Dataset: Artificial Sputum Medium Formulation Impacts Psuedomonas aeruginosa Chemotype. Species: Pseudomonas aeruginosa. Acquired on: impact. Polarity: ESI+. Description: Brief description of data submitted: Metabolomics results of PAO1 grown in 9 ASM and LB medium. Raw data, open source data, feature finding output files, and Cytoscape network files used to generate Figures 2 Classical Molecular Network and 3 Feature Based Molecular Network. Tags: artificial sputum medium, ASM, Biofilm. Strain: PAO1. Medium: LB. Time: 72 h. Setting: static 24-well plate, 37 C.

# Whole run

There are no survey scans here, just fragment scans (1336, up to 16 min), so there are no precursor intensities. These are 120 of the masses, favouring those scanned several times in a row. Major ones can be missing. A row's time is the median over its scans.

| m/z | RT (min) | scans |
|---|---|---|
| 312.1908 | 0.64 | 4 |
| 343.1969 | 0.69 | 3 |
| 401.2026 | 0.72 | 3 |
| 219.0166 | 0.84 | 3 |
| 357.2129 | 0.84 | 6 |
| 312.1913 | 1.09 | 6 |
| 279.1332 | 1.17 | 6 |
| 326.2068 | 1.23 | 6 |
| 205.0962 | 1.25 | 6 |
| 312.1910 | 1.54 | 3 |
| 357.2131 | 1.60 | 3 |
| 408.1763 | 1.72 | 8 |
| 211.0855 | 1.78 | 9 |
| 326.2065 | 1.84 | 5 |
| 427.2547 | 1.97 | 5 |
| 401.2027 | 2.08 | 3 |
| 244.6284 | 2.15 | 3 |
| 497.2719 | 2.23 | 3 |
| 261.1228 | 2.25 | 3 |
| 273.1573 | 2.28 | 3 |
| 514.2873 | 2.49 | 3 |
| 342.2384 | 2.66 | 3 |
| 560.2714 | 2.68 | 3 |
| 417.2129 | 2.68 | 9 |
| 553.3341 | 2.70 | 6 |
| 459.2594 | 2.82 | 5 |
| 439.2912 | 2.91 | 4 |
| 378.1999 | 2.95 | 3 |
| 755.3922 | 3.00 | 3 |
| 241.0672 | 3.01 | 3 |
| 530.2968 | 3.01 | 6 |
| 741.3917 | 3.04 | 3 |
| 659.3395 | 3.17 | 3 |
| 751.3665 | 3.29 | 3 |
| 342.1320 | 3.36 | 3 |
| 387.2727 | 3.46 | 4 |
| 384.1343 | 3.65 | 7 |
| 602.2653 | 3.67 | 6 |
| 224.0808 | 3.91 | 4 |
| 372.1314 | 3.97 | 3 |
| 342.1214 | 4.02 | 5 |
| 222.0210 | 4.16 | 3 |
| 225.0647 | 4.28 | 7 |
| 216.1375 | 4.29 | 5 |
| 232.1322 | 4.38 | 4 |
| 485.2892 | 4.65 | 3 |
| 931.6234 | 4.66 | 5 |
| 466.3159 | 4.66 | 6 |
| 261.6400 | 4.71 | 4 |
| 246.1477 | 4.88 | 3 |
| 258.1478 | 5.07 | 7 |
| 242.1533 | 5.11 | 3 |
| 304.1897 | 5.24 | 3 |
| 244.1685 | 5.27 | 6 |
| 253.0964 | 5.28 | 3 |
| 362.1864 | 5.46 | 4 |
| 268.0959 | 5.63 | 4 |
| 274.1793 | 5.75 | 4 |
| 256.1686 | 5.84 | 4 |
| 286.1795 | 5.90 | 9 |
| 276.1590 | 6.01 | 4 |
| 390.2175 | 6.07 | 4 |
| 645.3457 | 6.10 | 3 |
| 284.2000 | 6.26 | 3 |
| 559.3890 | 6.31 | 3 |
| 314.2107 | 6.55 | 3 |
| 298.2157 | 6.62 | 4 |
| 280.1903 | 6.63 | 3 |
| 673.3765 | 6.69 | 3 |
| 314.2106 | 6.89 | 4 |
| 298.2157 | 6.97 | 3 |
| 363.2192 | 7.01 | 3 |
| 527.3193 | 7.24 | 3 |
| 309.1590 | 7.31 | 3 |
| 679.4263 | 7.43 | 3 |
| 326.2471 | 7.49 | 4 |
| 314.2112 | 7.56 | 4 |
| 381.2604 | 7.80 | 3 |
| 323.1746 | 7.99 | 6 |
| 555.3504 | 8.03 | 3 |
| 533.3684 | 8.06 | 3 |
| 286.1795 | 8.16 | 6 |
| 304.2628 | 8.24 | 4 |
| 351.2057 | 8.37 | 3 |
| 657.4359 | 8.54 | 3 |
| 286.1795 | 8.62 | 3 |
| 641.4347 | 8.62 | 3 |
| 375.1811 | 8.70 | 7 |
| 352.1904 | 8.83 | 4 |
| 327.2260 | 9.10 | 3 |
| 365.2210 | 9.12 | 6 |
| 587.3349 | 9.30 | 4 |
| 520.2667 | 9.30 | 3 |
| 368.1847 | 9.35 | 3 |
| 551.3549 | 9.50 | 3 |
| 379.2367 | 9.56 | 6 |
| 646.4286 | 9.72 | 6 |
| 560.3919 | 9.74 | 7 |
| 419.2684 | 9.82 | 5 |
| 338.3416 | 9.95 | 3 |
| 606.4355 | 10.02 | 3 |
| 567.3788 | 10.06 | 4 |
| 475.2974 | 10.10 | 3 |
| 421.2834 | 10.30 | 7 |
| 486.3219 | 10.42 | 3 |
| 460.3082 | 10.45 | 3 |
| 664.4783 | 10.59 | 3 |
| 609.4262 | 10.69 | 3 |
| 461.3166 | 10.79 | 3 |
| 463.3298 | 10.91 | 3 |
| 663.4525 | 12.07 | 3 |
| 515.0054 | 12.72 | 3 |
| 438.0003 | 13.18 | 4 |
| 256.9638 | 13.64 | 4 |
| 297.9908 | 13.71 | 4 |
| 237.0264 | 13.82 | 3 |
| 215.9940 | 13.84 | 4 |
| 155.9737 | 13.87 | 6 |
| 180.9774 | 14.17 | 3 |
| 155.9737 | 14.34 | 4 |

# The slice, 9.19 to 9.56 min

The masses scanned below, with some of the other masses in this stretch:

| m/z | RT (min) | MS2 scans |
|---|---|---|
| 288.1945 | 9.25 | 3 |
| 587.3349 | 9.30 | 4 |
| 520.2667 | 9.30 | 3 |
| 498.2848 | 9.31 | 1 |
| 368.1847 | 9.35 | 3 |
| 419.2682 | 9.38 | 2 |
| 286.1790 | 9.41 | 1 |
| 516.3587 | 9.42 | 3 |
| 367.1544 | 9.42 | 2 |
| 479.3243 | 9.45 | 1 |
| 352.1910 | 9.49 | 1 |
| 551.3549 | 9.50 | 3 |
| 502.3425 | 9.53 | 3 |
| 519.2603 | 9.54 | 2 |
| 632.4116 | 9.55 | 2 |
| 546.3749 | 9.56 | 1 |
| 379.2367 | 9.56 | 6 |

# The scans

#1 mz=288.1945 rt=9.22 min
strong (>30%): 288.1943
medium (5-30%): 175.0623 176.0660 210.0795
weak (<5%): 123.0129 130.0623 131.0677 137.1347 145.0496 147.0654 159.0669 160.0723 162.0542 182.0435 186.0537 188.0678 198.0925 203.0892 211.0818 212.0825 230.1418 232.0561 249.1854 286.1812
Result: The ion is C18H26NO2+. This scan alone may not settle the call.

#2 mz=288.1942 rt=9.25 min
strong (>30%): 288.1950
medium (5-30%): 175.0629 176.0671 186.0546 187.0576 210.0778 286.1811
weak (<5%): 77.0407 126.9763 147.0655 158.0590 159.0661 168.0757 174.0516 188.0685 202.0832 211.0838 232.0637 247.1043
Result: The ion is C18H26NO2+. This scan alone may not settle the call.

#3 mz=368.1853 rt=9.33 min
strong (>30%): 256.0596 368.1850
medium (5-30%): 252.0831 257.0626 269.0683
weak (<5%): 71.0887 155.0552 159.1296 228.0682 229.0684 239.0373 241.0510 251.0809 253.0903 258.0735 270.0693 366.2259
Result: Likely formula C22H25NO4 ([M+H]+, ion C22H26NO4+). This scan alone may not settle the call. Confidence 0.89.
Chance of each structure for C22H25NO4 [M+H]+:
1,4-dihydroxy-2-(octylamino)anthracene-9,10-dione, CCCCCCCCNc1cc(O)c2c(c1O)C(=O)c1ccccc1C2=O (0.33)
1-amino-4-hydroxy-2-octoxyanthracene-9,10-dione, CCCCCCCCOc1cc(O)c2c(c1N)C(=O)c1ccccc1C2=O (0.09)
none of these (0.58)
Peak formulas, by exact mass:
256.0596 C14H10NO4+
269.0683 C15H11NO4+•
368.1850 C22H26NO4+ precursor

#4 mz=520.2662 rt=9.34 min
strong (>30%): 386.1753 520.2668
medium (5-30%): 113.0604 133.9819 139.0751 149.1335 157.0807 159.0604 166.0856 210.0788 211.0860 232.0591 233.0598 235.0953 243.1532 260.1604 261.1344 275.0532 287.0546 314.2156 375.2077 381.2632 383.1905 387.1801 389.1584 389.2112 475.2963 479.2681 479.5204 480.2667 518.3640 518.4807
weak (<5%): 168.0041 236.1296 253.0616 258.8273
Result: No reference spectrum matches. Formula: undetermined. Low-mass fragments fit 113.0604 C6H9O2+.

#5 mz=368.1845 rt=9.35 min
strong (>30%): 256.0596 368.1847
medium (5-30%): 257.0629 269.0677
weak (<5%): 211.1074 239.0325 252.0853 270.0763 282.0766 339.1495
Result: Likely formula C22H25NO4 ([M+H]+, ion C22H26NO4+). Confidence 0.95. Likely class: Anthracenes.
Peak formulas, by exact mass:
256.0596 C14H10NO4+
269.0677 C15H11NO4+•
368.1847 C22H26NO4+ precursor

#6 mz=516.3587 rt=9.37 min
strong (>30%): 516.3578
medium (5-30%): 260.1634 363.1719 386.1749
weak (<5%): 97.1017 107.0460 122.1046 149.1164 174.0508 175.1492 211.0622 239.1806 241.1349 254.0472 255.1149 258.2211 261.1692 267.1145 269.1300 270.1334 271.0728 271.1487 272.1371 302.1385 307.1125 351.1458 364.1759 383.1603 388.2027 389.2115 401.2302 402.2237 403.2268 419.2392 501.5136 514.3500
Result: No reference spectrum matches. Formula: undetermined. Low-mass fragments fit 149.1164 C7H17O3+, 97.1017 C7H13+.

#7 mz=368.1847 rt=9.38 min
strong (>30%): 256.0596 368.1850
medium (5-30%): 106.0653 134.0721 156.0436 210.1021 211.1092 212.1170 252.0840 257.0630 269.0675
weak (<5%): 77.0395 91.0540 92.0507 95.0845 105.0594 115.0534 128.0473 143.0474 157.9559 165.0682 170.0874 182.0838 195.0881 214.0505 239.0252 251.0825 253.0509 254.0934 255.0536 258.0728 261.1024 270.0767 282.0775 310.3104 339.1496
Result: Likely formula C22H25NO4 ([M+H]+, ion C22H26NO4+). Confidence 0.92.
Chance of each structure for C22H25NO4 [M+H]+:
1,4-dihydroxy-2-(octylamino)anthracene-9,10-dione, CCCCCCCCNc1cc(O)c2c(c1O)C(=O)c1ccccc1C2=O (0.40)
1-amino-4-hydroxy-2-octoxyanthracene-9,10-dione, CCCCCCCCOc1cc(O)c2c(c1N)C(=O)c1ccccc1C2=O (0.11)
none of these (0.49)
Peak formulas, by exact mass:
106.0653 C7H8N+
115.0534 C9H7+
156.0436 C10H6NO+
210.1021 C15H14O+•
256.0596 C14H10NO4+
368.1850 C22H26NO4+ precursor

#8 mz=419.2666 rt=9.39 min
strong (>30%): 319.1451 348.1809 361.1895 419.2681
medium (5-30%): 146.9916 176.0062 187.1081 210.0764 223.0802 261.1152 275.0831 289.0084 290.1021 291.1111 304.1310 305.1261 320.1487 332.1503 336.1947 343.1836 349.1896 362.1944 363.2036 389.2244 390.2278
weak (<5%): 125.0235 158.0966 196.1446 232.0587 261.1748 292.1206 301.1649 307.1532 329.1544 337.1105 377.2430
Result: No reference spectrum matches. Formula: undetermined. Neutral losses: C4H8 to 363.2036. Low-mass fragments fit 158.0966 C11H12N+, 125.0235 C6H5O3+.

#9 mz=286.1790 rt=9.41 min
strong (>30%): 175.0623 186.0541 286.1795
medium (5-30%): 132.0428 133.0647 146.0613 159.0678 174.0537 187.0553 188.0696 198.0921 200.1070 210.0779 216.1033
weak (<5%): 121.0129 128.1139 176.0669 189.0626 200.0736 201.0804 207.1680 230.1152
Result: Likely formula C18H23NO2 ([M+H]+, ion C18H24NO2+). Confidence 0.93. Likely class: Quinolines and derivatives.
Peak formulas, by exact mass:
133.0647 C9H9O+
159.0678 C10H9NO+•
174.0537 C10H8NO2+
175.0623 C10H9NO2+•
186.0541 C11H8NO2+
188.0696 C11H10NO2+ (C7H14 lost)
198.0921 C13H12NO+ (C5H12O lost)
200.1070 C13H14NO+ (C5H10O lost)
286.1795 C18H24NO2+ precursor

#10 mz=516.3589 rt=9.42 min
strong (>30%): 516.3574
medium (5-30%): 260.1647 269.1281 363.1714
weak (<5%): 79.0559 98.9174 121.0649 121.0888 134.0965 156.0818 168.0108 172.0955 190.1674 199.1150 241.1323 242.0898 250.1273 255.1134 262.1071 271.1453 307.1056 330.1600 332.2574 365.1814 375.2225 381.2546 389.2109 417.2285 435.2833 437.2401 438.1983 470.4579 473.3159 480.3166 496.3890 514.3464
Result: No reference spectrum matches. Formula: undetermined. Low-mass fragments fit 134.0965 C9H12N+, 121.0649 C8H9O+.

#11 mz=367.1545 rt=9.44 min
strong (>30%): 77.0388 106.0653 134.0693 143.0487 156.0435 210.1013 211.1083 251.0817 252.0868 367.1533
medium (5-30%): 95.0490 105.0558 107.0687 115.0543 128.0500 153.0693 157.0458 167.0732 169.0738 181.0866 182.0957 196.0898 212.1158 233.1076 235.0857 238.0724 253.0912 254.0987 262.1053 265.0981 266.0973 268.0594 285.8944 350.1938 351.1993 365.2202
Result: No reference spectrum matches. Formula: undetermined. Low-mass fragments fit 128.0500 C9H6N+, 115.0543 C9H7+, 106.0653 C7H8N+, 77.0388 C6H5+.

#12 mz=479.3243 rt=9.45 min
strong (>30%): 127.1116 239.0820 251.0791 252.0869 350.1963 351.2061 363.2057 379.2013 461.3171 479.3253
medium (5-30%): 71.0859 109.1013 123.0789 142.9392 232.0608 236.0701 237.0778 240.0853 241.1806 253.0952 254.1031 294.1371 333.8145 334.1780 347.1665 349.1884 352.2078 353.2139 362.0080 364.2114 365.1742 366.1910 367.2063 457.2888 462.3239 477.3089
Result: Likely formula C30H42N2O3 ([M+H]+, ion C30H43N2O3+). Confidence 0.90. Likely class: Anthracenes.
Peak formulas, by exact mass:
71.0859 C5H11+
109.1013 C8H13+
127.1116 C8H15O+
236.0701 C15H10NO2+
239.0820 C14H11N2O2+
241.1806 C14H25O3+
251.0791 C15H11N2O2+
253.0952 C15H13N2O2+
334.1780 C22H24NO2+
349.1884 C22H25N2O2+
350.1963 C22H26N2O2+•
351.2061 C22H27N2O2+
363.2057 C23H27N2O2+
366.1910 C22H26N2O3+•
379.2013 C23H27N2O3+
461.3171 C30H41N2O2+ (H2O lost)
479.3253 C30H43N2O3+ precursor

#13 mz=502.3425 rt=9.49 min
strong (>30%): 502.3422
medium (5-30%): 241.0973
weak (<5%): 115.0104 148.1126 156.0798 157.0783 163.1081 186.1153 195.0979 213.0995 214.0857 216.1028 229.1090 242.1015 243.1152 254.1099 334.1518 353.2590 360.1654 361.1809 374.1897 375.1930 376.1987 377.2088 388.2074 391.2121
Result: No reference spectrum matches. Formula: undetermined. Low-mass fragments fit 156.0798 C11H10N+, 148.1126 C10H14N+.

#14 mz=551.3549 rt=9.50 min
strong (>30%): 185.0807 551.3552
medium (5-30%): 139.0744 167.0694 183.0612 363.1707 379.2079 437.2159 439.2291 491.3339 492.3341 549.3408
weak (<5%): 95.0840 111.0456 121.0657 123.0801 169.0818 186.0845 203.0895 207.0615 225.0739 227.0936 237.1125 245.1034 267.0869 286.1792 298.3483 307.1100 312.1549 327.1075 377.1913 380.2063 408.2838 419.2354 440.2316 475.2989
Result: Likely formula C29H52O8 ([M+Na]+, ion C29H52NaO8+). Confidence 0.82.
Peak formulas, by exact mass:
123.0801 C8H11O+
139.0744 C8H11O2+
167.0694 C9H11O3+
183.0612 C7H12NaO4+
185.0807 C9H13O4+
207.0615 C9H12NaO4+
237.1125 C13H17O4+
267.0869 C13H15O6+
377.1913 C19H30NaO6+
379.2079 C19H32NaO6+
437.2159 C21H34NaO8+
439.2291 C21H36NaO8+
475.2989 C26H44NaO6+ (C3H8O2 lost)
491.3339 C27H48NaO6+ (C2H4O2 lost)
551.3552 C29H52NaO8+ precursor

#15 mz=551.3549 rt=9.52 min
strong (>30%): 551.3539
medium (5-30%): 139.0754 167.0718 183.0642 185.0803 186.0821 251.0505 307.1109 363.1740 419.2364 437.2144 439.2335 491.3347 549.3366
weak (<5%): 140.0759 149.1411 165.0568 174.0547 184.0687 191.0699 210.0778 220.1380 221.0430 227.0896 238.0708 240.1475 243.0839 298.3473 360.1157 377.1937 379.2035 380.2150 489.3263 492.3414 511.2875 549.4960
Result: Ion formula probably C31H51O8+. This scan alone may not settle the call.

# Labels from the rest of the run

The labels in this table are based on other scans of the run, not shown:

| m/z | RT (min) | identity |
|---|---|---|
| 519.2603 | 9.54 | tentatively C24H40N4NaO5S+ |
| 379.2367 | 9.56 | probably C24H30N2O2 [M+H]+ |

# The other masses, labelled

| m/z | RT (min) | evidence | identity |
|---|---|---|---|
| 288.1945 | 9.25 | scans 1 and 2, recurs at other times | probably C18H26NO2+ (perhaps background, or a peak's tail) |
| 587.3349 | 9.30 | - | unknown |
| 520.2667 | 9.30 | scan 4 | unknown |
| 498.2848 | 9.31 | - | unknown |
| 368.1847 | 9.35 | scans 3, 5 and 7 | probably C22H25NO4 [M+H]+ |
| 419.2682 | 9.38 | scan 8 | unknown |
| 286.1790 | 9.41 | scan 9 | probably C18H23NO2 [M+H]+ |
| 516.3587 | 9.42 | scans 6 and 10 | unknown |
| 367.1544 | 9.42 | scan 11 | unknown |
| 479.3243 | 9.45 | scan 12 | probably C30H42N2O3 [M+H]+ |
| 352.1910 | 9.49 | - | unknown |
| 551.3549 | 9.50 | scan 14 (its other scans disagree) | probably C29H52O8 [M+Na]+ |
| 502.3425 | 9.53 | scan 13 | unknown |
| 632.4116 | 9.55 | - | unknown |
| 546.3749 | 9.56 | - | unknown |